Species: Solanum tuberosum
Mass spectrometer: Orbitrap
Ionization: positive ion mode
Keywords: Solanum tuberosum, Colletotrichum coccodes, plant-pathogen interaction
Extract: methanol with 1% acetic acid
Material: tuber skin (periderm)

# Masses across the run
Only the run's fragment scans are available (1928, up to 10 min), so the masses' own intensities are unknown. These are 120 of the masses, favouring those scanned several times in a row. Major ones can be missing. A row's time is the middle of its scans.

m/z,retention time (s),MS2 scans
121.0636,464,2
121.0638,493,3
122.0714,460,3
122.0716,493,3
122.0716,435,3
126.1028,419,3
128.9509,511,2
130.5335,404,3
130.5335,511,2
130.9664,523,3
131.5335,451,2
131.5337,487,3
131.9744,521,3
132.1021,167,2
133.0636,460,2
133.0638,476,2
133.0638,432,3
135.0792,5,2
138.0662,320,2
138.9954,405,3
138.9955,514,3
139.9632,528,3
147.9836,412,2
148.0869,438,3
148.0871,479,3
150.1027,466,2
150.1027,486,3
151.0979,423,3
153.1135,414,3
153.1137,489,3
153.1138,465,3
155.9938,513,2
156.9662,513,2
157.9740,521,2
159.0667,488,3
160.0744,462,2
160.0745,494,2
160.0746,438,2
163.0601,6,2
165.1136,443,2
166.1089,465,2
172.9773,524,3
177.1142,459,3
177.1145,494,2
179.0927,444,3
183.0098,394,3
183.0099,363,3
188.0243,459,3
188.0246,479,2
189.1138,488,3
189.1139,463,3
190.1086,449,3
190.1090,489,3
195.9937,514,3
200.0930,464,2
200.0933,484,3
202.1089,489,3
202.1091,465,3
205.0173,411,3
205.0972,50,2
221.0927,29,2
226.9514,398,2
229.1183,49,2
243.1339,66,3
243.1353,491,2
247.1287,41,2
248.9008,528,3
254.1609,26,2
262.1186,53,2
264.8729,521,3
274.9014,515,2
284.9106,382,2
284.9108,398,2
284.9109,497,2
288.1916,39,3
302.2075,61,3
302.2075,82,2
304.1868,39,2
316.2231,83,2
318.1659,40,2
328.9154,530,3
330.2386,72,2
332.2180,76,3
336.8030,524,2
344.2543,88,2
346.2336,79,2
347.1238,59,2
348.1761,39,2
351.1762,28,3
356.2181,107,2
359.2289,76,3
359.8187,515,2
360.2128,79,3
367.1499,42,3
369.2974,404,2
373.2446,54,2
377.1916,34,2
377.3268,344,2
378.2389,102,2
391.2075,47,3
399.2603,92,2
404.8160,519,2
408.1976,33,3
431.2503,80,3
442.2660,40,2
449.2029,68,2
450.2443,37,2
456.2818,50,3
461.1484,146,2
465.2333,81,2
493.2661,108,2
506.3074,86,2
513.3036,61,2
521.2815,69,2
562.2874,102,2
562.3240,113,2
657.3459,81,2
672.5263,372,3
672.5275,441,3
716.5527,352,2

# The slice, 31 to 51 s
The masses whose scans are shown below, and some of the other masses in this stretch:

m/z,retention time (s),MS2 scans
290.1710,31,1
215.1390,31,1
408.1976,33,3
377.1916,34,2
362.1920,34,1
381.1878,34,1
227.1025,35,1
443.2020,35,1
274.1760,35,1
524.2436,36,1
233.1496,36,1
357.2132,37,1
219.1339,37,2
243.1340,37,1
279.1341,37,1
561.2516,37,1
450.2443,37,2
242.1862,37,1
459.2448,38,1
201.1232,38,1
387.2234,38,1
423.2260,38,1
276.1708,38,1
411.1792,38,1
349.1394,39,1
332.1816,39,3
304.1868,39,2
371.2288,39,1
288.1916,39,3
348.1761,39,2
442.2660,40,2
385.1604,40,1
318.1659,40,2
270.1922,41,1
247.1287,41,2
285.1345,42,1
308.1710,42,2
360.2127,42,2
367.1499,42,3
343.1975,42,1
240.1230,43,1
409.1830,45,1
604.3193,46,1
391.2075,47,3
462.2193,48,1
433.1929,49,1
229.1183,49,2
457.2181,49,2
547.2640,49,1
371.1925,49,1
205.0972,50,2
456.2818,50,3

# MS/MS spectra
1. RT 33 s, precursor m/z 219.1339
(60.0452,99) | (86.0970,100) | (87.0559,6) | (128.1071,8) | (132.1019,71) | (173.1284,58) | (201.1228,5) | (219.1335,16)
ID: Putatively Serylleucine (C9H18N2O4, [M+H]+): CC(C)CC(NC(=O)C(N)CO)C(=O)O Regioisomers cannot be ruled out by MS2. Class: Carboxylic acids and derivatives.

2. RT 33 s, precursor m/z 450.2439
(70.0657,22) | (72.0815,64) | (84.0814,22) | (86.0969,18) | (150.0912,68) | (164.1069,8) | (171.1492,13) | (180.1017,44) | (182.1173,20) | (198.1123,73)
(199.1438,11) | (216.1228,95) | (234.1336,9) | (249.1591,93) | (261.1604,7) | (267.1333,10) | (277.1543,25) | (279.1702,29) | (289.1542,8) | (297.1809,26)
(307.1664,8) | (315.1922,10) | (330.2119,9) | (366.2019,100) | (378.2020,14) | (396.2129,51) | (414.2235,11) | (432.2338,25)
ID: Likely formula C19H35N3O9 ([M+H]+, ion C19H36N3O9+). A better scan would help confirm this. Estimated probability 0.81.

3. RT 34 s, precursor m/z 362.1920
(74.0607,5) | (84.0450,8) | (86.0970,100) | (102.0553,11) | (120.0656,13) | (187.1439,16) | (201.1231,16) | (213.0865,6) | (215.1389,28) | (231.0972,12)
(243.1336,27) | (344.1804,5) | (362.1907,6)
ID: Likely formula C15H27N3O7 ([M+H]+, ion C15H28N3O7+). Estimated probability 0.98.
Ranked candidates for C15H27N3O7 [M+H]+: Leu-Glu-Thr, CC(C)CC(N)C(=O)NC(CCC(=O)O)C(=O)NC(C(=O)O)C(C)O: 9%; Ile-Glu-Thr, CCC(C)C(N)C(=O)NC(CCC(=O)O)C(=O)NC(C(=O)O)C(C)O: 5%; Leu-Thr-Glu, CC(C)CC(N)C(=O)NC(C(=O)NC(CCC(=O)O)C(=O)O)C(C)O: 4%; none of these: 82%

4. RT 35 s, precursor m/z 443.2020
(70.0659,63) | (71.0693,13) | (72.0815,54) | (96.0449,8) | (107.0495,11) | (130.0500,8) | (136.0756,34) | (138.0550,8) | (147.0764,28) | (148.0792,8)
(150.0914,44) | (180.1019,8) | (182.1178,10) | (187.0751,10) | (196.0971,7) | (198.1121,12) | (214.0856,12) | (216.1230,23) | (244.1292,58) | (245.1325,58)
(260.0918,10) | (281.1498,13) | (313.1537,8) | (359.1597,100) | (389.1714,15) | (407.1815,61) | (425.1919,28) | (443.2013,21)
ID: Likely formula C20H30N2O9 ([M+H]+, ion C20H31N2O9+). Estimated probability 0.77.
Ranked candidates for C20H30N2O9 [M+H]+: CC(C)C(NC(=O)C(Cc1ccc(O)cc1)NCC(=O)C(O)C(O)C(O)CO)C(=O)O (in silico): 6%; CC(C)C(NCC1(O)OCC(O)C(O)C1O)C(=O)NC(Cc1ccc(O)cc1)C(=O)O: 4%; none of these: 90%

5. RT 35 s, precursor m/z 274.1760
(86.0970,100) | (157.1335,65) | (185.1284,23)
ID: Likely formula C12H23N3O4 ([M+H]+, ion C12H24N3O4+). Estimated probability 1.00. Class: Polypeptides.
Ranked candidates for C12H23N3O4 [M+H]+: Ile-Ala-Ala, CCC(C)C(N)C(=O)NC(C)C(=O)NC(C)C(=O)O: 13%; Leu-Ala-Ala, CC(C)CC(N)C(=O)NC(C)C(=O)NC(C)C(=O)O: 7%; Ala-Ile-Ala, CCC(C)C(NC(=O)C(C)N)C(=O)NC(C)C(=O)O: 5%; Ala-Leu-Ala, CC(C)CC(NC(=O)C(C)N)C(=O)NC(C)C(=O)O: 3%; none of these: 72%

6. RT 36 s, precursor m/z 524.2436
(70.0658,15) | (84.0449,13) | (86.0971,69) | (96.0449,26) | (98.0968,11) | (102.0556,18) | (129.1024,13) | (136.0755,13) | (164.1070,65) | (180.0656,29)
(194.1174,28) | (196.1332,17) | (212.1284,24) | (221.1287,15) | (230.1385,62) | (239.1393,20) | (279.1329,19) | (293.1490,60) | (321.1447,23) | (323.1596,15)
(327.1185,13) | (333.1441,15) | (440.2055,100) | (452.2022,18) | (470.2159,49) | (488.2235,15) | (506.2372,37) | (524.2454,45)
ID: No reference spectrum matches. No confident formula. Neutral losses: 2 H2O to 488.2235. By mass alone: 164.1070 C10H14NO+, 102.0556 C4H8NO2+, 96.0449 C5H6NO+, 86.0971 C5H12N+, 70.0658 C4H8N+. Commonly read as 86.0971 (leucine or isoleucine immonium), though other structures fit.

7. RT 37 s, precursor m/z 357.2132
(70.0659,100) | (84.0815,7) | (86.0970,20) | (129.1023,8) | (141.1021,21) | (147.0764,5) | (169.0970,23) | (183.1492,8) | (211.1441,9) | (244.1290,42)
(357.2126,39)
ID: Fragment formulas: 244.1290 C10H18N3O4+, 70.0659 C4H8N+. Likely formula C16H28N4O5 ([M+H]+, ion C16H29N4O5+). Estimated probability 0.96.
Ranked candidates for C16H28N4O5 [M+H]+: Leu-Pro-Gln, CC(C)CC(N)C(=O)N1CCCC1C(=O)NC(CCC(N)=O)C(=O)O: 24%; Ile-Pro-Gln, CCC(C)C(N)C(=O)N1CCCC1C(=O)NC(CCC(N)=O)C(=O)O: 15%; none of these: 61%

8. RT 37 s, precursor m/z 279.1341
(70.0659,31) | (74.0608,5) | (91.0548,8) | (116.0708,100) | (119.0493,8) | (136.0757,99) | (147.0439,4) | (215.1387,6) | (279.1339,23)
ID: Putatively tyrosyl-proline (C14H18N2O4, [M+H]+): c1(O)ccc(CC(N)C(=O)N2CCCC2C(=O)O)cc1. Class: Carboxylic acids and derivatives.

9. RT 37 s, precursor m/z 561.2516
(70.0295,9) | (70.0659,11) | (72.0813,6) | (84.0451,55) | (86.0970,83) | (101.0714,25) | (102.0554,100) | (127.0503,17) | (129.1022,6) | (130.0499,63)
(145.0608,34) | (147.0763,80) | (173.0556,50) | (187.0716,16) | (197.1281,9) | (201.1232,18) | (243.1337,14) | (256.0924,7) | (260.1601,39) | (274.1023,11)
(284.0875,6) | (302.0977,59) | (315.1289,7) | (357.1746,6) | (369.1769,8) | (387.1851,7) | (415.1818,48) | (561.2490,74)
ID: Likely formula C22H36N6O11 ([M+H]+, ion C22H37N6O11+). Estimated probability 1.00. Class: Polypeptides.

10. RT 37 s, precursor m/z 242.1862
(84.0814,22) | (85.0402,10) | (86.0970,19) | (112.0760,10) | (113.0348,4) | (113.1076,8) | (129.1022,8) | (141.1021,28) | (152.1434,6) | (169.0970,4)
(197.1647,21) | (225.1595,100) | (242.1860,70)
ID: Fragments: 225.1595 C12H21N2O2+, 141.1021 C7H13N2O+, 84.0814 C5H10N+. Likely formula C12H23N3O2 ([M+H]+, ion C12H24N3O2+). Estimated probability 0.74.
Ranked candidates for C12H23N3O2 [M+H]+: 3-(4-aminobutyl)-6-(2-methylpropyl)piperazine-2,5-dione, CC(C)CC1NC(=O)C(CCCCN)NC1=O: 40%; 3-(4-aminobutyl)-6-[(2S)-butan-2-yl]piperazine-2,5-dione, CCC(C)C1NC(=O)C(CCCCN)NC1=O (in silico): 10%; none of these: 50%

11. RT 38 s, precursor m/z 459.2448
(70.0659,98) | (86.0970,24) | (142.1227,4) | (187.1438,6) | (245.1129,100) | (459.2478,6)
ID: Assigned product ions: 245.1129 C10H17N2O5+, 187.1438 C9H19N2O2+, 86.0970 C5H12N+, 70.0659 C4H8N+. The ion is C20H35N4O8+. Estimated probability 0.93.

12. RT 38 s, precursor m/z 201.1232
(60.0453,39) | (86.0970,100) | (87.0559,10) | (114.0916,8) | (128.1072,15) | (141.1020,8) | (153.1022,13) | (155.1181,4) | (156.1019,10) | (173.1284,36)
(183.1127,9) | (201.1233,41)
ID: Comes out with scan 1, and the two masses fit one molecule, C9H18N2O4, as [M+H]+ there and [M+H-H2O]+ here. That would make the ion C9H17N2O3+.

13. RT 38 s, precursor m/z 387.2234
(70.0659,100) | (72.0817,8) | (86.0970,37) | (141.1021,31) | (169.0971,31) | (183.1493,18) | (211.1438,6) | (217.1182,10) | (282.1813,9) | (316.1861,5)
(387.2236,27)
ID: Likely formula C17H30N4O6 ([M+H]+, ion C17H31N4O6+). Estimated probability 0.99. Class: Polypeptides.

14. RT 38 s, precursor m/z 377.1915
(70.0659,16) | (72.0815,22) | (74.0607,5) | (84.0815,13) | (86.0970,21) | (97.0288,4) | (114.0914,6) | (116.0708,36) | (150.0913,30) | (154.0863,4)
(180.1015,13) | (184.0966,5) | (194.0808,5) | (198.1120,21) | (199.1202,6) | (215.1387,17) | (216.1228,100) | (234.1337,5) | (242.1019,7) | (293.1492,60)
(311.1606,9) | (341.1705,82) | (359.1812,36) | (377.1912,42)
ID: The ion is C16H29N2O8+. Estimated probability 0.99. Class: Carboxylic acids and derivatives.

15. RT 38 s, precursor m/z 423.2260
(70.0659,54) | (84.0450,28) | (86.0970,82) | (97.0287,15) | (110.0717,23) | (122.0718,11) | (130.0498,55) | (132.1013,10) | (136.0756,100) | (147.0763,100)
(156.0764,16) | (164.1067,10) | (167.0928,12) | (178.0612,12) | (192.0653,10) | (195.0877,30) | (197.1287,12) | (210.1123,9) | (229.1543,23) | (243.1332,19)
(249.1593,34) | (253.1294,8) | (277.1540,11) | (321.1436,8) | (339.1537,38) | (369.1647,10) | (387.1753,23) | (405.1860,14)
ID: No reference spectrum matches. No confident formula. By mass alone: 147.0763 C5H11N2O3+, 136.0756 C8H10NO+, 130.0498 C5H8NO3+, 86.0970 C5H12N+, 84.0450 C4H6NO+. Commonly read as 136.0756 (tyrosine immonium), 86.0970 (leucine or isoleucine immonium), 84.0450 (glutamate or glutamine fragment), though other structures fit.

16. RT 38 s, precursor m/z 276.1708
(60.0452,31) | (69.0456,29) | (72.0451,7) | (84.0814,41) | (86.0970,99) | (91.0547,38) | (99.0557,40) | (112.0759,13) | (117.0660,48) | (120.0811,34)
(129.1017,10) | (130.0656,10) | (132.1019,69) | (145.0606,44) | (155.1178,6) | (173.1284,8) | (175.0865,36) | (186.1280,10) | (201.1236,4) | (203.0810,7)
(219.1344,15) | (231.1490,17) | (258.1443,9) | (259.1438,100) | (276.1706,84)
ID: The ion is C15H22N3O2+. Estimated probability 0.98. Class: Carboxylic acids and derivatives.
Ranked candidates for C15H21N3O2 [M+H]+: 3-(4-aminobutyl)-6-benzylpiperazine-2,5-dione, NCCCCC1NC(=O)C(Cc2ccccc2)NC1=O: 11%; none of these: 89%

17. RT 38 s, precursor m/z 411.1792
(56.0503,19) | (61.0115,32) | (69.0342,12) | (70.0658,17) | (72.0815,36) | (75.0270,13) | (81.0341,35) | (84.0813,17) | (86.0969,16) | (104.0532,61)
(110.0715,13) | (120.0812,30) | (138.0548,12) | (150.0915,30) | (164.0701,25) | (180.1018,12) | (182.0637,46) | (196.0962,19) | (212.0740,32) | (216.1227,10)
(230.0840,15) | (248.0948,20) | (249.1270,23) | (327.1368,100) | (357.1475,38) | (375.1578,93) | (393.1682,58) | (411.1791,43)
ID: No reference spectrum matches. Formula candidates: C16H31N2O8S+, score 0.16. Neutral losses: H2O to 393.1682, 2 H2O to 375.1578, 3 H2O to 357.1475, C6H10O5 to 249.1270. By mass alone: 150.0915 C9H12NO+, 120.0812 C8H10N+, 86.0969 C5H12N+, 84.0813 C5H10N+, 81.0341 C5H5O+. Commonly read as 120.0812 (phenylalanine immonium), 86.0969 (leucine or isoleucine immonium), 84.0813 (lysine or pipecolate immonium), though other structures fit.

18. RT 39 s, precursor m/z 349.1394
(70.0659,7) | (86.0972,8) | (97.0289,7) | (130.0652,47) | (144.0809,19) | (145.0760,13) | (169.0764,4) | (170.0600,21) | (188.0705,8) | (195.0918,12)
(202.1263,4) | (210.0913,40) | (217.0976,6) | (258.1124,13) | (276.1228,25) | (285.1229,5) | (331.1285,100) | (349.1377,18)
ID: Fragment formulas: 331.1285 C17H19N2O5+, 276.1228 C15H18NO4+, 210.0913 C14H12NO+, 130.0652 C9H8N+. The ion is C17H21N2O6+. Estimated probability 0.98.

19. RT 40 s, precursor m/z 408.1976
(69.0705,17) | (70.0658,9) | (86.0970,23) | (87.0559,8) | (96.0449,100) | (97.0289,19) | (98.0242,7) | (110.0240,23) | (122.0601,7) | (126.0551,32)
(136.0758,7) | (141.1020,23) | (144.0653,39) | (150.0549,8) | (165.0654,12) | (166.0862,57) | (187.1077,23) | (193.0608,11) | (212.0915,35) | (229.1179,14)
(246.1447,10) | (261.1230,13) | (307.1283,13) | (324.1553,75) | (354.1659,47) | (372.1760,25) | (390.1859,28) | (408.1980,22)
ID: Likely formula C16H29N3O9 ([M+H]+, ion C16H30N3O9+). Estimated probability 0.97.

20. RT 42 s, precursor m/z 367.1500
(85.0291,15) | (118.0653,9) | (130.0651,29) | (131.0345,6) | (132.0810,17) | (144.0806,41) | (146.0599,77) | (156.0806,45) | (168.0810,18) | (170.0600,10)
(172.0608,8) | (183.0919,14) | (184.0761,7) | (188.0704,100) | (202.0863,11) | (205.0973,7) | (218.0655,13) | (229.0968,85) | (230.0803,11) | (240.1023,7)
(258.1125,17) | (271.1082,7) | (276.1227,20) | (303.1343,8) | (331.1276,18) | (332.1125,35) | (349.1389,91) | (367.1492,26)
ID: C17H22N2O7, [M+H]+: 1-beta-D-Glucopyranosyl-L-tryptophan or an isomer (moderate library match). NC(Cc1cn(C2OC(CO)C(O)C(O)C2O)c2ccccc12)C(=O)O. Class: Nucleosides, nucleotides, and analogues > Nucleoside and nucleotide analogues.

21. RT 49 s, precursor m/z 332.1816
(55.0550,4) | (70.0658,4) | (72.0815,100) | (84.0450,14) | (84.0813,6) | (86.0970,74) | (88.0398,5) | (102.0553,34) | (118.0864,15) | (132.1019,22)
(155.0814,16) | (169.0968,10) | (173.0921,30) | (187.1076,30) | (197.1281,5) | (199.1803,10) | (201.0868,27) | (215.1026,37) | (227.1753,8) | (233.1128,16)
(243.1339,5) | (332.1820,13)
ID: Tentatively Val-Asp-Val, CC(C)C(N)C(=O)NC(CC(=O)O)C(=O)NC(C(=O)O)C(C)C or a related isomer (C14H25N3O6, [M+H]+). Estimated probability 0.58.

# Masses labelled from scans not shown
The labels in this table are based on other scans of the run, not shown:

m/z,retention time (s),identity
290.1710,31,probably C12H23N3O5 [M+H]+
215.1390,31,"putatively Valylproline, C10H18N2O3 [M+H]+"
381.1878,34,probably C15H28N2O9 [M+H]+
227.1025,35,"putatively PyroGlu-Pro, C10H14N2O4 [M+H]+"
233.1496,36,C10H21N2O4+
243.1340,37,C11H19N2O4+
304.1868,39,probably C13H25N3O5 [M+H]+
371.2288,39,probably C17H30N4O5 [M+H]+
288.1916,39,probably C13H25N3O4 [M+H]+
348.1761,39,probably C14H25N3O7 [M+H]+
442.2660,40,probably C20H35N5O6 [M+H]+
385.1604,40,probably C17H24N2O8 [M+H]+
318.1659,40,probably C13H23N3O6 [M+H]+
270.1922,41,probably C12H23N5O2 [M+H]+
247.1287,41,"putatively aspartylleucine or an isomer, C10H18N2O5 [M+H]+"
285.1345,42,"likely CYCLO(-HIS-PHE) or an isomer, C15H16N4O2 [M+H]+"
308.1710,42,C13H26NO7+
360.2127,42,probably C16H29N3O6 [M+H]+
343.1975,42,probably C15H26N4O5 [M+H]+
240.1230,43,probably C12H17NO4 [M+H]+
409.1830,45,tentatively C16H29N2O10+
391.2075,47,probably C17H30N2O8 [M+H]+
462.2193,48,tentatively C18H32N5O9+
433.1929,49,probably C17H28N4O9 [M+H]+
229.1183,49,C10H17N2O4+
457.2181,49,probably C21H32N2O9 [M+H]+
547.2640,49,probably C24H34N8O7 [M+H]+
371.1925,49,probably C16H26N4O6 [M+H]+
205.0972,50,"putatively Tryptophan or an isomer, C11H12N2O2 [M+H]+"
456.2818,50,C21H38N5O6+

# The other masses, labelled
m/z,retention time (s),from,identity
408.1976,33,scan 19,probably C16H29N3O9 [M+H]+
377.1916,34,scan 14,C16H29N2O8+
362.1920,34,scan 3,probably C15H27N3O7 [M+H]+
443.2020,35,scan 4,probably C20H30N2O9 [M+H]+
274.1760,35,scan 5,probably C12H23N3O4 [M+H]+
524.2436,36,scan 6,not assigned
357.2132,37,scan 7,probably C16H28N4O5 [M+H]+
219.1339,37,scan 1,"putatively Serylleucine or an isomer, C9H18N2O4 [M+H]+"
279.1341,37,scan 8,"putatively tyrosyl-proline, C14H18N2O4 [M+H]+"
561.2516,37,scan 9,probably C22H36N6O11 [M+H]+
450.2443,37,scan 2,probably C19H35N3O9 [M+H]+
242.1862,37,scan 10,probably C12H23N3O2 [M+H]+
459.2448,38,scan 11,C20H35N4O8+
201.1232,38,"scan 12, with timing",probably [M+H-H2O]+ of the molecule that gives 219.1339 (putatively Serylleucine or an isomer)
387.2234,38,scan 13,probably C17H30N4O6 [M+H]+
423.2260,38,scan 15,not assigned
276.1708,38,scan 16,C15H22N3O2+
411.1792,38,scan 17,not assigned
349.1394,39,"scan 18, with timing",probably [M+H-H2O]+ of the molecule that gives 367.1499 (tentatively 1-beta-D-Glucopyranosyl-L-tryptophan or an isomer)
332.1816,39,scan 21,"tentatively Val-Asp-Val or an isomer, C14H25N3O6 [M+H]+"
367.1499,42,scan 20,"tentatively 1-beta-D-Glucopyranosyl-L-tryptophan or an isomer, C17H22N2O7 [M+H]+"
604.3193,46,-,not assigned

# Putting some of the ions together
- At 37 s, 2 masses probably come from one molecule, putatively Serylleucine or an isomer (C9H18N2O4): 219.1339 [M+H]+ and 201.1232 [M+H-H2O]+.
- At 42 s, 2 masses probably come from one molecule, tentatively 1-beta-D-Glucopyranosyl-L-tryptophan or an isomer (C17H22N2O7): 367.1499 [M+H]+ and 349.1394 [M+H-H2O]+.